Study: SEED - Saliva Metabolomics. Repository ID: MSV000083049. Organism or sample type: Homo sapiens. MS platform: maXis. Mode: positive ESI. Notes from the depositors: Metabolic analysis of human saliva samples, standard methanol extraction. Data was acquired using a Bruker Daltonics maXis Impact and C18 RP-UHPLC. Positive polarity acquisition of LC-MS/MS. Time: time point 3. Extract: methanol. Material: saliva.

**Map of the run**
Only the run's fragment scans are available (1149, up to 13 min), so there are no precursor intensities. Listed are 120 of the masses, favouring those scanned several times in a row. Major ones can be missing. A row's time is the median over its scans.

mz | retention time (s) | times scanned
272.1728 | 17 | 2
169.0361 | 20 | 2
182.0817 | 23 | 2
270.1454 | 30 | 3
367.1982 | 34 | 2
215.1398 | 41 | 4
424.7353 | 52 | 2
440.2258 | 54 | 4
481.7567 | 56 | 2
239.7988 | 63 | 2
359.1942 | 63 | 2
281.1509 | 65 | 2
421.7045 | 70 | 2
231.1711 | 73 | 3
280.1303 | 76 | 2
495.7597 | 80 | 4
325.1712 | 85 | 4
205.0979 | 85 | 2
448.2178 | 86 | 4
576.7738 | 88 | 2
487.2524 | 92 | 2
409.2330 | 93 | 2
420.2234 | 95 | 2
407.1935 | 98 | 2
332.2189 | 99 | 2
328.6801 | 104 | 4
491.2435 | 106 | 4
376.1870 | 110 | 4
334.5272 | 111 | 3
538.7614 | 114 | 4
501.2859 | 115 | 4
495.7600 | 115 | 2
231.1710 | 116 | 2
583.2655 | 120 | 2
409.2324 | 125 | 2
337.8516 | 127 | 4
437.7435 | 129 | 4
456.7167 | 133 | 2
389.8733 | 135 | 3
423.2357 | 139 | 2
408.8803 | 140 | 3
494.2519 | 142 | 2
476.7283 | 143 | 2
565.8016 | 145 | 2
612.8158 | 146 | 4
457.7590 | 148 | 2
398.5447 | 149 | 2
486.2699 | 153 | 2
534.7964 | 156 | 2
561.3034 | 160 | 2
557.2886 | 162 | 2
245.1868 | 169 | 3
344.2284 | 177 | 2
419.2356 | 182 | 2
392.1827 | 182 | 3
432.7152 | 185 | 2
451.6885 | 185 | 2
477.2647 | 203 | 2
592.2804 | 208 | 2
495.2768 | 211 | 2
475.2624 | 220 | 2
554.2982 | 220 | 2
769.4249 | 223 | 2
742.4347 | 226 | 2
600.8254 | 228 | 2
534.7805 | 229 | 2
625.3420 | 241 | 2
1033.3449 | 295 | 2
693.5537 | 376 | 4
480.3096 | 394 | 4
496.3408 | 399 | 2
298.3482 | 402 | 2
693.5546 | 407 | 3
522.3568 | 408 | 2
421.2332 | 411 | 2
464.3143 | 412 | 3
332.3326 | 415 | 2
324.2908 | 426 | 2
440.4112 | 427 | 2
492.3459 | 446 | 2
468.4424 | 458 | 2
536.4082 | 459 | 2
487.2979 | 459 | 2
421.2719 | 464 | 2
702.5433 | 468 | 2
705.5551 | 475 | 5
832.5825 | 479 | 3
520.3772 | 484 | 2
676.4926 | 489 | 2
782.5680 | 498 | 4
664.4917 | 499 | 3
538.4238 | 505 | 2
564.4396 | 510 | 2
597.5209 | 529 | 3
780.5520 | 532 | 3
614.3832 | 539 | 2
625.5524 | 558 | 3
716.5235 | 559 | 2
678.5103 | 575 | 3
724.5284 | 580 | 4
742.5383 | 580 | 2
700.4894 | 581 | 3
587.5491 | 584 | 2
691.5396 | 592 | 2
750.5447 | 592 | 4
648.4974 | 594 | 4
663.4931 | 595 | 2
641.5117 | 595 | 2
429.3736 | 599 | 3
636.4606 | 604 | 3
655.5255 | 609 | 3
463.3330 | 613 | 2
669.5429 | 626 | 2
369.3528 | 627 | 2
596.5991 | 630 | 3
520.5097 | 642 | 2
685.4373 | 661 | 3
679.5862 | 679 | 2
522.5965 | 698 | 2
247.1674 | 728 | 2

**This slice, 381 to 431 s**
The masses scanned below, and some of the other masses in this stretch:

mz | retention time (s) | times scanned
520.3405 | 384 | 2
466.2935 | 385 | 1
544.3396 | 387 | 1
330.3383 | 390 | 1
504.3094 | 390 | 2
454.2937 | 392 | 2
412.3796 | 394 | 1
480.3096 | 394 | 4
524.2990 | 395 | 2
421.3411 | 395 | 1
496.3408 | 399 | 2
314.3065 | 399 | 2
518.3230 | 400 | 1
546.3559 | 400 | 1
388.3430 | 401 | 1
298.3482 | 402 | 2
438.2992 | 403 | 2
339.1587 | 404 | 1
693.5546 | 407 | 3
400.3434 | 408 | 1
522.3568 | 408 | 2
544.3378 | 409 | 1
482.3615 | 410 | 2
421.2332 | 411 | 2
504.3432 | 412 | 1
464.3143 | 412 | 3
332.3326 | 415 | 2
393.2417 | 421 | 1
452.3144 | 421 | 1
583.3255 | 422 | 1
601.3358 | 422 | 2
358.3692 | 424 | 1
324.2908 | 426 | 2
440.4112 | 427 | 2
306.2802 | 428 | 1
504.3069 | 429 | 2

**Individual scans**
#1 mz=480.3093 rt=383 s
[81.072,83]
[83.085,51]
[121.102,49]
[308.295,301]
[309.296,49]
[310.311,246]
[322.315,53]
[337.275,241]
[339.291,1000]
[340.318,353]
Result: lysophosphatidylethanolamine; LPE 18:1; C23H46NO7P; [M+H]+.
Peak assignments:
83.085 C6H11+
121.102 C9H13+
308.295 C20H38NO+
310.311 C20H40NO+
337.275 C21H37O3+
339.291 C21H39O3+

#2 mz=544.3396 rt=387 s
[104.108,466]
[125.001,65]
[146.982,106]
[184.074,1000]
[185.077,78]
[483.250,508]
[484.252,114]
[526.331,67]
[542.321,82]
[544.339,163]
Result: Likely the lipid LPC 20:4 (C28H50NO7P, [M+H]+). (p = 0.73).
Peak assignments:
104.108 C5H14NO+
184.074 C5H15NO4P+
526.331 C28H49NO6P+ loss of H2O
544.339 C28H51NO7P+ precursor

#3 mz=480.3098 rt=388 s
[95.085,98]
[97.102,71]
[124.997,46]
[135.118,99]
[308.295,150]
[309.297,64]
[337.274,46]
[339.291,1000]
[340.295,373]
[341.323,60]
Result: LPE 18:1, C23H46NO7P, [M+H]+; lysophosphatidylethanolamine by its class-specific fragments.
Peak assignments:
95.085 C7H11+
97.102 C7H13+
135.118 C10H15+
308.295 C20H38NO+
337.274 C21H37O3+
339.291 C21H39O3+

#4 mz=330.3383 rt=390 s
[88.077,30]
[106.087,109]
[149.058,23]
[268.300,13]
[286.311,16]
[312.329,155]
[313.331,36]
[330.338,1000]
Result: Composition C20H44NO2+; not identified further.

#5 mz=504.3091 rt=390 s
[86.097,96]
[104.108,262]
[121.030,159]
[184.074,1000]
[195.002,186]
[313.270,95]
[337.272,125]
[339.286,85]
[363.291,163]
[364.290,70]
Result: Ion formula probably C25H47NO7P+. (p = 0.85). Likely class: Glycerophospholipids.
Peak assignments:
86.097 C5H12N+
104.108 C5H14NO+
184.074 C5H15NO4P+
363.291 C23H39O3+

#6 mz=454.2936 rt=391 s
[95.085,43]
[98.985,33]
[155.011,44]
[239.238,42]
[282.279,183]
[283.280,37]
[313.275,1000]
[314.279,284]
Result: Fragments are those of a lysophosphatidylethanolamine. Mass fits LPE 16:0, C21H44NO7P, as [M+H]+.
Peak assignments:
95.085 C7H11+
155.011 C3H8O5P+
239.238 C16H31O+
282.279 C18H36NO+
313.275 C19H37O3+

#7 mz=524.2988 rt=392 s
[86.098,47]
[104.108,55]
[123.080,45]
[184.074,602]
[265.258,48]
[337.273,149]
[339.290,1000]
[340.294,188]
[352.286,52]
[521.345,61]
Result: C24H47NO9P+; most likely C24H46NO9P as [M+H]+. No structure assigned. (p = 0.96). Likely class: Glycerophospholipids.
Peak assignments:
104.108 C5H14NO+
123.080 C8H11O+
184.074 C5H15NO4P+
339.290 C21H39O3+
352.286 C21H38NO3+

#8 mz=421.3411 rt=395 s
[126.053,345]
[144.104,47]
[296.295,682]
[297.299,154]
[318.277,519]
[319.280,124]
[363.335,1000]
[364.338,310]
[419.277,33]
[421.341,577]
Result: Ion formula probably C23H46N2NaO3+. Another ion of the same compound would help confirm this. (p = 0.70).
Peak assignments:
126.053 C4H9NNaO2+
318.277 C19H37NNaO+
363.335 C21H44N2NaO+ loss of C2H2O2
421.341 C23H46N2NaO3+ precursor

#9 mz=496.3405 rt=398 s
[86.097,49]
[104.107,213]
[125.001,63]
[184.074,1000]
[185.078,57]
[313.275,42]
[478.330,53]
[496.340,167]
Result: Level 3: LPC 16:0 | C24H50NO7P | [M+H]+.
Peak assignments:
86.097 C5H12N+
104.107 C5H14NO+
125.001 C2H6O4P+
184.074 C5H15NO4P+
313.275 C19H37O3+
478.330 C24H49NO6P+ loss of H2O
496.340 C24H51NO7P+ precursor

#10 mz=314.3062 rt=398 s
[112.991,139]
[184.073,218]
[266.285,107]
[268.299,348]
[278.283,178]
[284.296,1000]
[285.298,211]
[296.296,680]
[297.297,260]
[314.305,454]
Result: Composition C19H40NO2+; not identified further. A better scan would help confirm this. (p = 0.98).
Peak assignments:
266.285 C18H36N+ loss of CH4O2
284.296 C18H38NO+ loss of CH2O
296.296 C19H38NO+ loss of H2O
314.305 C19H40NO2+ precursor
Chance of each structure for C19H39NO2 [M+H]+:
2-amino-1-hydroxynonadecan-3-one, CCCCCCCCCCCCCCCCC(=O)C(N)CO (19%)
none of these (81%)

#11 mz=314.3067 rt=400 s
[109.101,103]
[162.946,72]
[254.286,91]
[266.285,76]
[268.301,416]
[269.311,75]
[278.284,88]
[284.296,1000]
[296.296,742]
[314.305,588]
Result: Composition C19H40NO2+; not identified further. (p = 1.00).
Peak assignments:
109.101 C8H13+
254.286 C17H36N+ loss of C2H4O2
266.285 C18H36N+ loss of CH4O2
268.301 C18H38N+ loss of CH2O2
284.296 C18H38NO+ loss of CH2O
296.296 C19H38NO+ loss of H2O
314.305 C19H40NO2+ precursor
Chance of each structure for C19H39NO2 [M+H]+:
2-amino-1-hydroxynonadecan-3-one, CCCCCCCCCCCCCCCCC(=O)C(N)CO (21%)
none of these (79%)

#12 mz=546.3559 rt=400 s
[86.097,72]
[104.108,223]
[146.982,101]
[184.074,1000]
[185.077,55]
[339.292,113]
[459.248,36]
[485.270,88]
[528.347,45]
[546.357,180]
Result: Likely the lipid LPC 20:3 (C28H52NO7P, [M+H]+). (p = 0.72).
Peak assignments:
86.097 C5H12N+
104.108 C5H14NO+
184.074 C5H15NO4P+
339.292 C21H39O3+
528.347 C28H51NO6P+ loss of H2O
546.357 C28H53NO7P+ precursor

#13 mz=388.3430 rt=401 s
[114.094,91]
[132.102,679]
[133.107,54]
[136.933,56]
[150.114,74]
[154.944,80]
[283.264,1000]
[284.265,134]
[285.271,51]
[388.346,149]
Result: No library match. Candidate ion formulas, none certain: C22H46NO4+ 0.80. If C22H46NO4+: fragments: 283.264 C18H35O2+, 150.114 C6H16NO3+.

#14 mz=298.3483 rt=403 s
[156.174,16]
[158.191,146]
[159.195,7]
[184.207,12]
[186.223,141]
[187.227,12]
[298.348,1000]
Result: Composition C20H44N+; not identified further. (p = 1.00). Likely class: Organonitrogen compounds.
Peak assignments:
158.191 C10H24N+
184.207 C12H26N+
186.223 C12H28N+
298.348 C20H44N+ precursor

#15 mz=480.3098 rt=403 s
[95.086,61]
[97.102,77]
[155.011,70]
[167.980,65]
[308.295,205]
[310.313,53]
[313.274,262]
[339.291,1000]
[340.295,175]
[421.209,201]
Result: LPE 18:1, C23H46NO7P, [M+H]+; lysophosphatidylethanolamine by its class-specific fragments.
Peak assignments:
95.086 C7H11+
97.102 C7H13+
155.011 C3H8O5P+
308.295 C20H38NO+
310.313 C20H40NO+
313.274 C19H37O3+
339.291 C21H39O3+

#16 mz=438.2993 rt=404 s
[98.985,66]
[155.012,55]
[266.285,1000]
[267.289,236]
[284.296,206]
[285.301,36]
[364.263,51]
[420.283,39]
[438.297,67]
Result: C21H44NO6P, seen as [M+H]+: LPE O-16:1. Double-bond position and branching are not determined.
Peak assignments:
98.985 H4O4P+
155.012 C3H8O5P+
266.285 C18H36N+
284.296 C18H38NO+
364.263 C18H39NO4P+ loss of C3H6O2
438.297 C21H45NO6P+ precursor

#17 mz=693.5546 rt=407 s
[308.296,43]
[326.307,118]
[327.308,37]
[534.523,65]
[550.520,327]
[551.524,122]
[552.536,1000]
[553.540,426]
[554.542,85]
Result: Lipid PE-Cer 35:0;O3 (C37H77N2O7P, [M+H]+); chains and positions are not fixed. (p = 0.90).
Peak assignments:
308.296 C20H38NO+
326.307 C20H40NO2+
550.520 C35H68NO3+
552.536 C35H70NO3+

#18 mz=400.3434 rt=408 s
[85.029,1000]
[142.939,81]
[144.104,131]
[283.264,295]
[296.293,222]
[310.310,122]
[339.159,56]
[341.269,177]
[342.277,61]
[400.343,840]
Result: acylcarnitine; CAR 16:0; C23H45NO4; [M+H]+.
Peak assignments:
85.029 C4H5O2+
283.264 C18H35O2+
341.269 C20H37O4+ loss of C3H9N
400.343 C23H46NO4+ precursor

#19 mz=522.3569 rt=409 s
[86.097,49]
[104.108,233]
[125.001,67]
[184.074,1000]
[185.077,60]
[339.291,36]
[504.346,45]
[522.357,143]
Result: Fragments are those of a lysophosphatidylcholine. Mass fits LPC 18:1, C26H52NO7P, as [M+H]+. The chain is known only by its carbons and double bonds.
Peak assignments:
86.097 C5H12N+
104.108 C5H14NO+
125.001 C2H6O4P+
184.074 C5H15NO4P+
504.346 C26H51NO6P+ loss of H2O
522.357 C26H53NO7P+ precursor

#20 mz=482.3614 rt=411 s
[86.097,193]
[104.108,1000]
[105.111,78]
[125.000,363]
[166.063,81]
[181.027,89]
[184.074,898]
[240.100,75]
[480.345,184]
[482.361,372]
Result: Lipid LPC O-16:0 (C24H52NO6P, [M+H]+), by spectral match.
Peak assignments:
86.097 C5H12N+
104.108 C5H14NO+
125.000 C2H6O4P+
166.063 C5H13NO3P+
184.074 C5H15NO4P+
482.361 C24H53NO6P+ precursor

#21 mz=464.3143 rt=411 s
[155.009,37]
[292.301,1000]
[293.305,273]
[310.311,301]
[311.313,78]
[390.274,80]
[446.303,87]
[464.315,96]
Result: C23H47NO6P+; most likely C23H46NO6P as [M+H]+. No structure assigned. (p = 0.92). Likely class: Glycerophospholipids. A better scan would help confirm this.
Peak assignments:
292.301 C20H38N+
310.311 C20H40NO+
446.303 C23H45NO5P+ loss of H2O
464.315 C23H47NO6P+ precursor
Chance of each structure for C23H46NO6P [M+H]+:
CCCCCC=CCC=CCCCCCCCCNCCOP(=O)(O)OCC(O)CO (in silico) (12%)
none of these (88%)

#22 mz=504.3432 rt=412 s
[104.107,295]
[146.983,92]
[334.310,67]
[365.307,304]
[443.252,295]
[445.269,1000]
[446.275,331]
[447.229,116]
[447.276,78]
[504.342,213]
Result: Elutes with scan 20, and together they fit one molecule, C24H52NO6P, as [M+H]+ there and [M+Na]+ here. Tentatively the lipid LPC O-16:0 (C24H52NO6P, [M+Na]+). (p = 0.61).
Peak assignments:
104.107 C5H14NO+
146.983 C2H5NaO4P+
334.310 C20H41NNaO+
365.307 C23H41O3+
445.269 C21H43NaO6P+ loss of C3H9N
504.342 C24H52NNaO6P+ precursor

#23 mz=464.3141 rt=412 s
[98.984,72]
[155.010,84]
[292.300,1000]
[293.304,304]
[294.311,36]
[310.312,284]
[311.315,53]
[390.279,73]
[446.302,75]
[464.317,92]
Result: C23H47NO6P+; most likely C23H46NO6P as [M+H]+. No structure assigned. (p = 0.99).
Peak assignments:
98.984 H4O4P+
155.010 C3H8O5P+
292.300 C20H38N+
310.312 C20H40NO+
390.279 C20H41NO4P+ loss of C3H6O2
464.317 C23H47NO6P+ precursor
Chance of each structure for C23H46NO6P [M+H]+:
CCCCCC=CCC=CCCCCCCCCNCCOP(=O)(O)OCC(O)CO (in silico) (14%)
none of these (86%)

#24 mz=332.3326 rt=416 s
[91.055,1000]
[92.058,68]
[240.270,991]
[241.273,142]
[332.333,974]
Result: [M]+ of C23H42N: Benzyl-dimethyl-tetradecylammonium, CCCCCCCCCCCCCC[N+](C)(C)Cc1ccccc1, or an isomer much like it. (p = 0.97). Likely class: Benzene and substituted derivatives.
Peak assignments:
91.055 C7H7+
240.270 C16H34N+ loss of C7H8
332.333 C23H42N+ precursor

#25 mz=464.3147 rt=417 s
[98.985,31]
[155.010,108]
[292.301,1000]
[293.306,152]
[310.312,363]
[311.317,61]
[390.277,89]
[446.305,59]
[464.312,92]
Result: C23H47NO6P+; most likely C23H46NO6P as [M+H]+. No structure assigned. (p = 0.99). Likely class: Glycerophospholipids.
Peak assignments:
292.301 C20H38N+
310.312 C20H40NO+
390.277 C20H41NO4P+ loss of C3H6O2
446.305 C23H45NO5P+ loss of H2O
464.312 C23H47NO6P+ precursor
Chance of each structure for C23H46NO6P [M+H]+:
CCCCCC=CCC=CCCCCCCCCNCCOP(=O)(O)OCC(O)CO (in silico) (14%)
none of these (86%)

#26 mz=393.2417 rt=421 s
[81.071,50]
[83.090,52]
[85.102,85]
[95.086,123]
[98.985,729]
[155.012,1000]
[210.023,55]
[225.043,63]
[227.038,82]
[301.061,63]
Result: Composition C19H38O6P+; not identified further. (p = 0.99). Likely class: Glycerophospholipids.
Peak assignments:
81.071 C6H9+
85.102 C6H13+
95.086 C7H11+
98.985 H4O4P+
155.012 C3H8O5P+

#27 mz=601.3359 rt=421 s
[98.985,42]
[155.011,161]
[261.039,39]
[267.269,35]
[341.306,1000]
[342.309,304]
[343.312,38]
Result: Likely the lipid LPI 18:0 (C27H53O12P, [M+H]+). (p = 0.78).
Peak assignments:
98.985 H4O4P+
155.011 C3H8O5P+
341.306 C21H41O3+

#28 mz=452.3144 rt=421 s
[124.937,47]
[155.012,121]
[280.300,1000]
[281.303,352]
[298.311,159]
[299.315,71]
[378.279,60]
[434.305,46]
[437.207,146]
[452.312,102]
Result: Likely the lipid LPE O-17:1 (C22H46NO6P, [M+H]+). A better scan would help confirm this. (p = 0.82).
Peak assignments:
155.012 C3H8O5P+
280.300 C19H38N+
298.311 C19H40NO+
378.279 C19H41NO4P+ loss of C3H6O2
434.305 C22H45NO5P+ loss of H2O
452.312 C22H47NO6P+ precursor

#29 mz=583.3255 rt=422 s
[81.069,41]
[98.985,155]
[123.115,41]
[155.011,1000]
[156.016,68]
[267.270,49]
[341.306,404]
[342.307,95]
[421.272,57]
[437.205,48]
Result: Comes out with scan 27, and together they fit one molecule, C27H53O12P, as [M+H]+ there and [M+H-H2O]+ here. Likely the lipid LPI 18:0 (C27H53O12P, [M+H-H2O]+). (p = 0.77).
Peak assignments:
81.069 C6H9+
98.985 H4O4P+
155.011 C3H8O5P+
267.270 C18H35O+
341.306 C21H41O3+
421.272 C21H42O6P+

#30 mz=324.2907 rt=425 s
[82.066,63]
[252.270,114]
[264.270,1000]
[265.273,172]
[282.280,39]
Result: Likely the lipid Cer 20:1;O2 (C20H39NO3, [M+H-H2O]+). (p = 0.74).
Peak assignments:
82.066 C5H8N+
252.270 C17H34N+ loss of C3H4O2
264.270 C18H34N+ loss of C2H4O2

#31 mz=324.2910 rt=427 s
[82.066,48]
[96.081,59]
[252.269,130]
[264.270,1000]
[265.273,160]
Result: Composition C20H38NO2+; not identified further. (p = 1.00). Likely class: Sphingolipids.
Peak assignments:
82.066 C5H8N+
96.081 C6H10N+
252.269 C17H34N+ loss of C3H4O2
264.270 C18H34N+ loss of C2H4O2

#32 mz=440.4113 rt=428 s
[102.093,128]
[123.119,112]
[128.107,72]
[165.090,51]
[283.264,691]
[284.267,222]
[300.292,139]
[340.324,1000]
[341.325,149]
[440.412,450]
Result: C27H54NO3+; most likely C27H53NO3 as [M+H]+. No structure assigned. (p = 0.96).
Peak assignments:
128.107 C7H14NO+
283.264 C18H35O2+
300.292 C18H38NO2+
340.324 C21H42NO2+
440.412 C27H54NO3+ precursor
Chance of each structure for C27H53NO3 [M+H]+:
CCCCCCCCCCCCCCCC(=O)OCCN1C(C)(C)CC(O)CC1(C)C (in silico) (21%)
none of these (79%)

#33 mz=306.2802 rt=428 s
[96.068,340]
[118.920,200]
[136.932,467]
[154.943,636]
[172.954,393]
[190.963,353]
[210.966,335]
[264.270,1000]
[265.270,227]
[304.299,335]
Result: Composition C20H36NO+; not identified further. Another ion of the same compound would help confirm this. Much of the strong signal is not assigned to this ion.

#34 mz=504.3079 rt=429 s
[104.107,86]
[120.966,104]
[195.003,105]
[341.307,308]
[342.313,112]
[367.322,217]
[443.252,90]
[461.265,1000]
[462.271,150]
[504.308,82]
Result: [M+Na]+ of C23H48NO7P. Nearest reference: LPE 18:0; the fit is partial.
Peak assignments:
195.003 C3H9NaO6P+
341.307 C21H41O3+
461.265 C21H43NaO7P+ loss of C2H5N
504.308 C23H48NNaO7P+ precursor

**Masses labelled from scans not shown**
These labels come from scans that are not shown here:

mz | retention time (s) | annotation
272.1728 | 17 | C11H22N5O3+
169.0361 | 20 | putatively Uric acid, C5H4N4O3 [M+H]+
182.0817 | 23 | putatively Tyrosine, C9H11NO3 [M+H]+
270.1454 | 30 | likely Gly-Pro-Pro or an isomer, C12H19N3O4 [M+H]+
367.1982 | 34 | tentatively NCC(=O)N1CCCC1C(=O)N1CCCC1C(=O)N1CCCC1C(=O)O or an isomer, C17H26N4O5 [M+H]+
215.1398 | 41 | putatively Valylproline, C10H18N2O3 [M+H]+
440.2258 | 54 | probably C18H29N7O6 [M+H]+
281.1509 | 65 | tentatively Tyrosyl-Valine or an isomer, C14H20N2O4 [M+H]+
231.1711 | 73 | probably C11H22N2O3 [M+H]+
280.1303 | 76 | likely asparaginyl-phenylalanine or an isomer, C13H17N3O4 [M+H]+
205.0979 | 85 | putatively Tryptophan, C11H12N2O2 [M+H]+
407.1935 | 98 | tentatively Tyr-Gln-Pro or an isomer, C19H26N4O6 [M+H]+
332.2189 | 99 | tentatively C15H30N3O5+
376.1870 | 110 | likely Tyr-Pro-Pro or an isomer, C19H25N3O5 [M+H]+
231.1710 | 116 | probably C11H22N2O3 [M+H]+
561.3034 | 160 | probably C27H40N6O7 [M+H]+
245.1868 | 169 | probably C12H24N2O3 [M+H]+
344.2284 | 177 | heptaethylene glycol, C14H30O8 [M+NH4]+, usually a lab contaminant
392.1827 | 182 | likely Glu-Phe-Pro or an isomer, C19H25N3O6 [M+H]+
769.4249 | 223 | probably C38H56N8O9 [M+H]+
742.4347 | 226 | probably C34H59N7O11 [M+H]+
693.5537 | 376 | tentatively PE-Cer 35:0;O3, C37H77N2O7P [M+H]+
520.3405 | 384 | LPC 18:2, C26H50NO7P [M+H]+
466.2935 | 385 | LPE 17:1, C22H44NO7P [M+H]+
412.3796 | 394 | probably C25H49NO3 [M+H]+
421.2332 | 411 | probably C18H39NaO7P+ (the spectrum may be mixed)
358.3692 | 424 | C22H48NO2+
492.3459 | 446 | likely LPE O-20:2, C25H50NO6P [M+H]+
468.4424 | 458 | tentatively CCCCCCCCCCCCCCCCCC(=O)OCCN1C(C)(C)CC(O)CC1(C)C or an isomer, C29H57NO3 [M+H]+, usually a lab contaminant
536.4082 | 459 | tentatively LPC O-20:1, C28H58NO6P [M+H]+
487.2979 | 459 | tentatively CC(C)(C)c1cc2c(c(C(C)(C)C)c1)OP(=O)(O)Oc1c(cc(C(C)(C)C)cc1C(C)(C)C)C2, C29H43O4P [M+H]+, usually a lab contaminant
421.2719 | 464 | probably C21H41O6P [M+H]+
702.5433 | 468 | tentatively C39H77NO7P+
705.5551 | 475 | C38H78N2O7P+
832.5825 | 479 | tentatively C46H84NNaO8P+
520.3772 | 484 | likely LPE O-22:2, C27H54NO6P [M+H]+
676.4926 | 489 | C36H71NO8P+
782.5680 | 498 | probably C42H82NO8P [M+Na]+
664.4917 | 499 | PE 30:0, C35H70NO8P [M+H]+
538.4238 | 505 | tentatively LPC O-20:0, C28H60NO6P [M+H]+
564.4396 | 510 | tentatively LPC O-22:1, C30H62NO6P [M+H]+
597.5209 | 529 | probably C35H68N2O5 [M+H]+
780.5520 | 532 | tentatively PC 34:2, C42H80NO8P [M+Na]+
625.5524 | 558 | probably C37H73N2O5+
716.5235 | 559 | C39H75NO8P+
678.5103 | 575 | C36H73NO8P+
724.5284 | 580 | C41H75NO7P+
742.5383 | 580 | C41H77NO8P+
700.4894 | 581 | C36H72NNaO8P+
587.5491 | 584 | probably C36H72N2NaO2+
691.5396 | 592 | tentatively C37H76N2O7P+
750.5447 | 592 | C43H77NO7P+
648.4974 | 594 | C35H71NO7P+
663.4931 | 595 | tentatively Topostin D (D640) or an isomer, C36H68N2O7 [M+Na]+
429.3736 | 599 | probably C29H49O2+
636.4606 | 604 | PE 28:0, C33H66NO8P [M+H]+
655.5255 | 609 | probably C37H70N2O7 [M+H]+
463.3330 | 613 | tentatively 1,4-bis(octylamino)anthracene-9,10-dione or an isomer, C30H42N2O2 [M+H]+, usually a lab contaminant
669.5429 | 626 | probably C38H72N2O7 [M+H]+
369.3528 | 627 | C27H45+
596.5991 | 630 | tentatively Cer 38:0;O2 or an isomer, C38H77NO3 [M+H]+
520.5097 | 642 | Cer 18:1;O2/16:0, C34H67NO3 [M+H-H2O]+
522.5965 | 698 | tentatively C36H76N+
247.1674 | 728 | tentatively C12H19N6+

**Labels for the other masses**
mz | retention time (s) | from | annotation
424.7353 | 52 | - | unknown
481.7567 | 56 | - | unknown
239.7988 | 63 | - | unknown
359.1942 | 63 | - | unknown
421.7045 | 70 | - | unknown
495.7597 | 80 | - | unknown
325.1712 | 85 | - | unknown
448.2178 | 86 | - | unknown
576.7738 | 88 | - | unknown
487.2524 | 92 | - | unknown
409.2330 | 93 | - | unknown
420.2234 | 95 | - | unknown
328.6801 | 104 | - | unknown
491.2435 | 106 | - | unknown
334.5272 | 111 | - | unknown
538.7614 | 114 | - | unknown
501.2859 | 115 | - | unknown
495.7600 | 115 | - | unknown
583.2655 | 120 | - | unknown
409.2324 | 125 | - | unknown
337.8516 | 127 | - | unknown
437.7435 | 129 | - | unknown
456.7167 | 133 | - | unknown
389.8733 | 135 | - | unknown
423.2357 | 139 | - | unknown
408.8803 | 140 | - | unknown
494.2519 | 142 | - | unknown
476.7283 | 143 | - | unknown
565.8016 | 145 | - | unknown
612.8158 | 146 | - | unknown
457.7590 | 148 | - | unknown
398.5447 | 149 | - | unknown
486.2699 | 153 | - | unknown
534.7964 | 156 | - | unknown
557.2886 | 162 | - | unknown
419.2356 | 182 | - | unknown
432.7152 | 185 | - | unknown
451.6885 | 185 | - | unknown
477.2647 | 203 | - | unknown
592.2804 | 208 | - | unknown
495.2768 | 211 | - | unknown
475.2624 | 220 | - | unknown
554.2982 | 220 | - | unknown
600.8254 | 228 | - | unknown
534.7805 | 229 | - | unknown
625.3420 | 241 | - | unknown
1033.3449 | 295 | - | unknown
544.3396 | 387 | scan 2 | likely LPC 20:4, C28H50NO7P [M+H]+
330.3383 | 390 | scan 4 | probably C20H44NO2+
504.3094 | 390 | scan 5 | tentatively C25H47NO7P+
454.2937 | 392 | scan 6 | LPE 16:0, C21H44NO7P [M+H]+
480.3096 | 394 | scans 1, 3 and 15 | LPE 18:1, C23H46NO7P [M+H]+
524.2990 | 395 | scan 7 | probably C24H46NO9P [M+H]+
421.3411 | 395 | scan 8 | tentatively C23H46N2NaO3+
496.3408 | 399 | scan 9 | LPC 16:0, C24H50NO7P [M+H]+
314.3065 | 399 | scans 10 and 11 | probably C19H40NO2+
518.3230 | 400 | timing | probably [M+Na]+ of the molecule that gives 496.3408 (LPC 16:0)
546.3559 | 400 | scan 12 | likely LPC 20:3, C28H52NO7P [M+H]+
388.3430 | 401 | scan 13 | unknown
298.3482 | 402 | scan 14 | C20H44N+
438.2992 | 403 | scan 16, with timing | putatively LPE O-16:1, C21H44NO6P [M+H]+, though it may just be [M+K]+ of the molecule that gives 400.3434 (CAR 16:0)
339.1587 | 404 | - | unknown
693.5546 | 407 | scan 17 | PE-Cer 35:0;O3, C37H77N2O7P [M+H]+
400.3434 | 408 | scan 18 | CAR 16:0, C23H45NO4 [M+H]+
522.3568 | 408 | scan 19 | LPC 18:1, C26H52NO7P [M+H]+
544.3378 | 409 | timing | probably [M+Na]+ of the molecule that gives 522.3568 (LPC 18:1)
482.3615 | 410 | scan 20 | putatively LPC O-16:0, C24H52NO6P [M+H]+
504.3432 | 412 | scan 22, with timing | probably [M+Na]+ of the molecule that gives 482.3615 (putatively LPC O-16:0)
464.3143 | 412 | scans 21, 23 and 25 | probably C23H46NO6P [M+H]+
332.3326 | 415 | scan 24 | Benzyl-dimethyl-tetradecylammonium or an isomer, C23H42N [M]+, usually a lab contaminant
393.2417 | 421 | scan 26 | C19H38O6P+
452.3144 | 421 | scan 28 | likely LPE O-17:1, C22H46NO6P [M+H]+
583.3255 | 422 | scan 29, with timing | probably [M+H-H2O]+ of the molecule that gives 601.3358 (likely LPI 18:0)
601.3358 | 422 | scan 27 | likely LPI 18:0, C27H53O12P [M+H]+
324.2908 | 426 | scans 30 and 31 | likely Cer 20:1;O2, C20H39NO3 [M+H-H2O]+
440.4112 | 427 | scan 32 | probably C27H53NO3 [M+H]+
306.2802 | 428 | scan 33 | probably C20H36NO+ (the spectrum may be mixed)
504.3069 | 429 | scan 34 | tentatively LPE 18:0 or an isomer, C23H48NO7P [M+Na]+
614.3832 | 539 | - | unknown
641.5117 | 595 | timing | probably [M+H]+ of the molecule that gives 663.4931 (tentatively Topostin D (D640) or an isomer)
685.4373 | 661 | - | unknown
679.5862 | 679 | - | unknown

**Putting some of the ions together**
- At 399 s, 2 masses probably come from one molecule, LPC 16:0 (C24H50NO7P): 496.3408 [M+H]+ and 518.3230 [M+Na]+.
- At 408 s, 2 masses probably come from one molecule, LPC 18:1 (C26H52NO7P): 522.3568 [M+H]+ and 544.3378 [M+Na]+.
- At 410 s, 2 masses probably come from one molecule, putatively LPC O-16:0 (C24H52NO6P): 482.3615 [M+H]+ and 504.3432 [M+Na]+.
- At 422 s, 2 masses probably come from one molecule, likely LPI 18:0 (C27H53O12P): 601.3358 [M+H]+ and 583.3255 [M+H-H2O]+.
- At 595 s, 2 masses probably come from one molecule, tentatively Topostin D (D640) or an isomer (C36H68N2O7): 663.4931 [M+Na]+ and 641.5117 [M+H]+.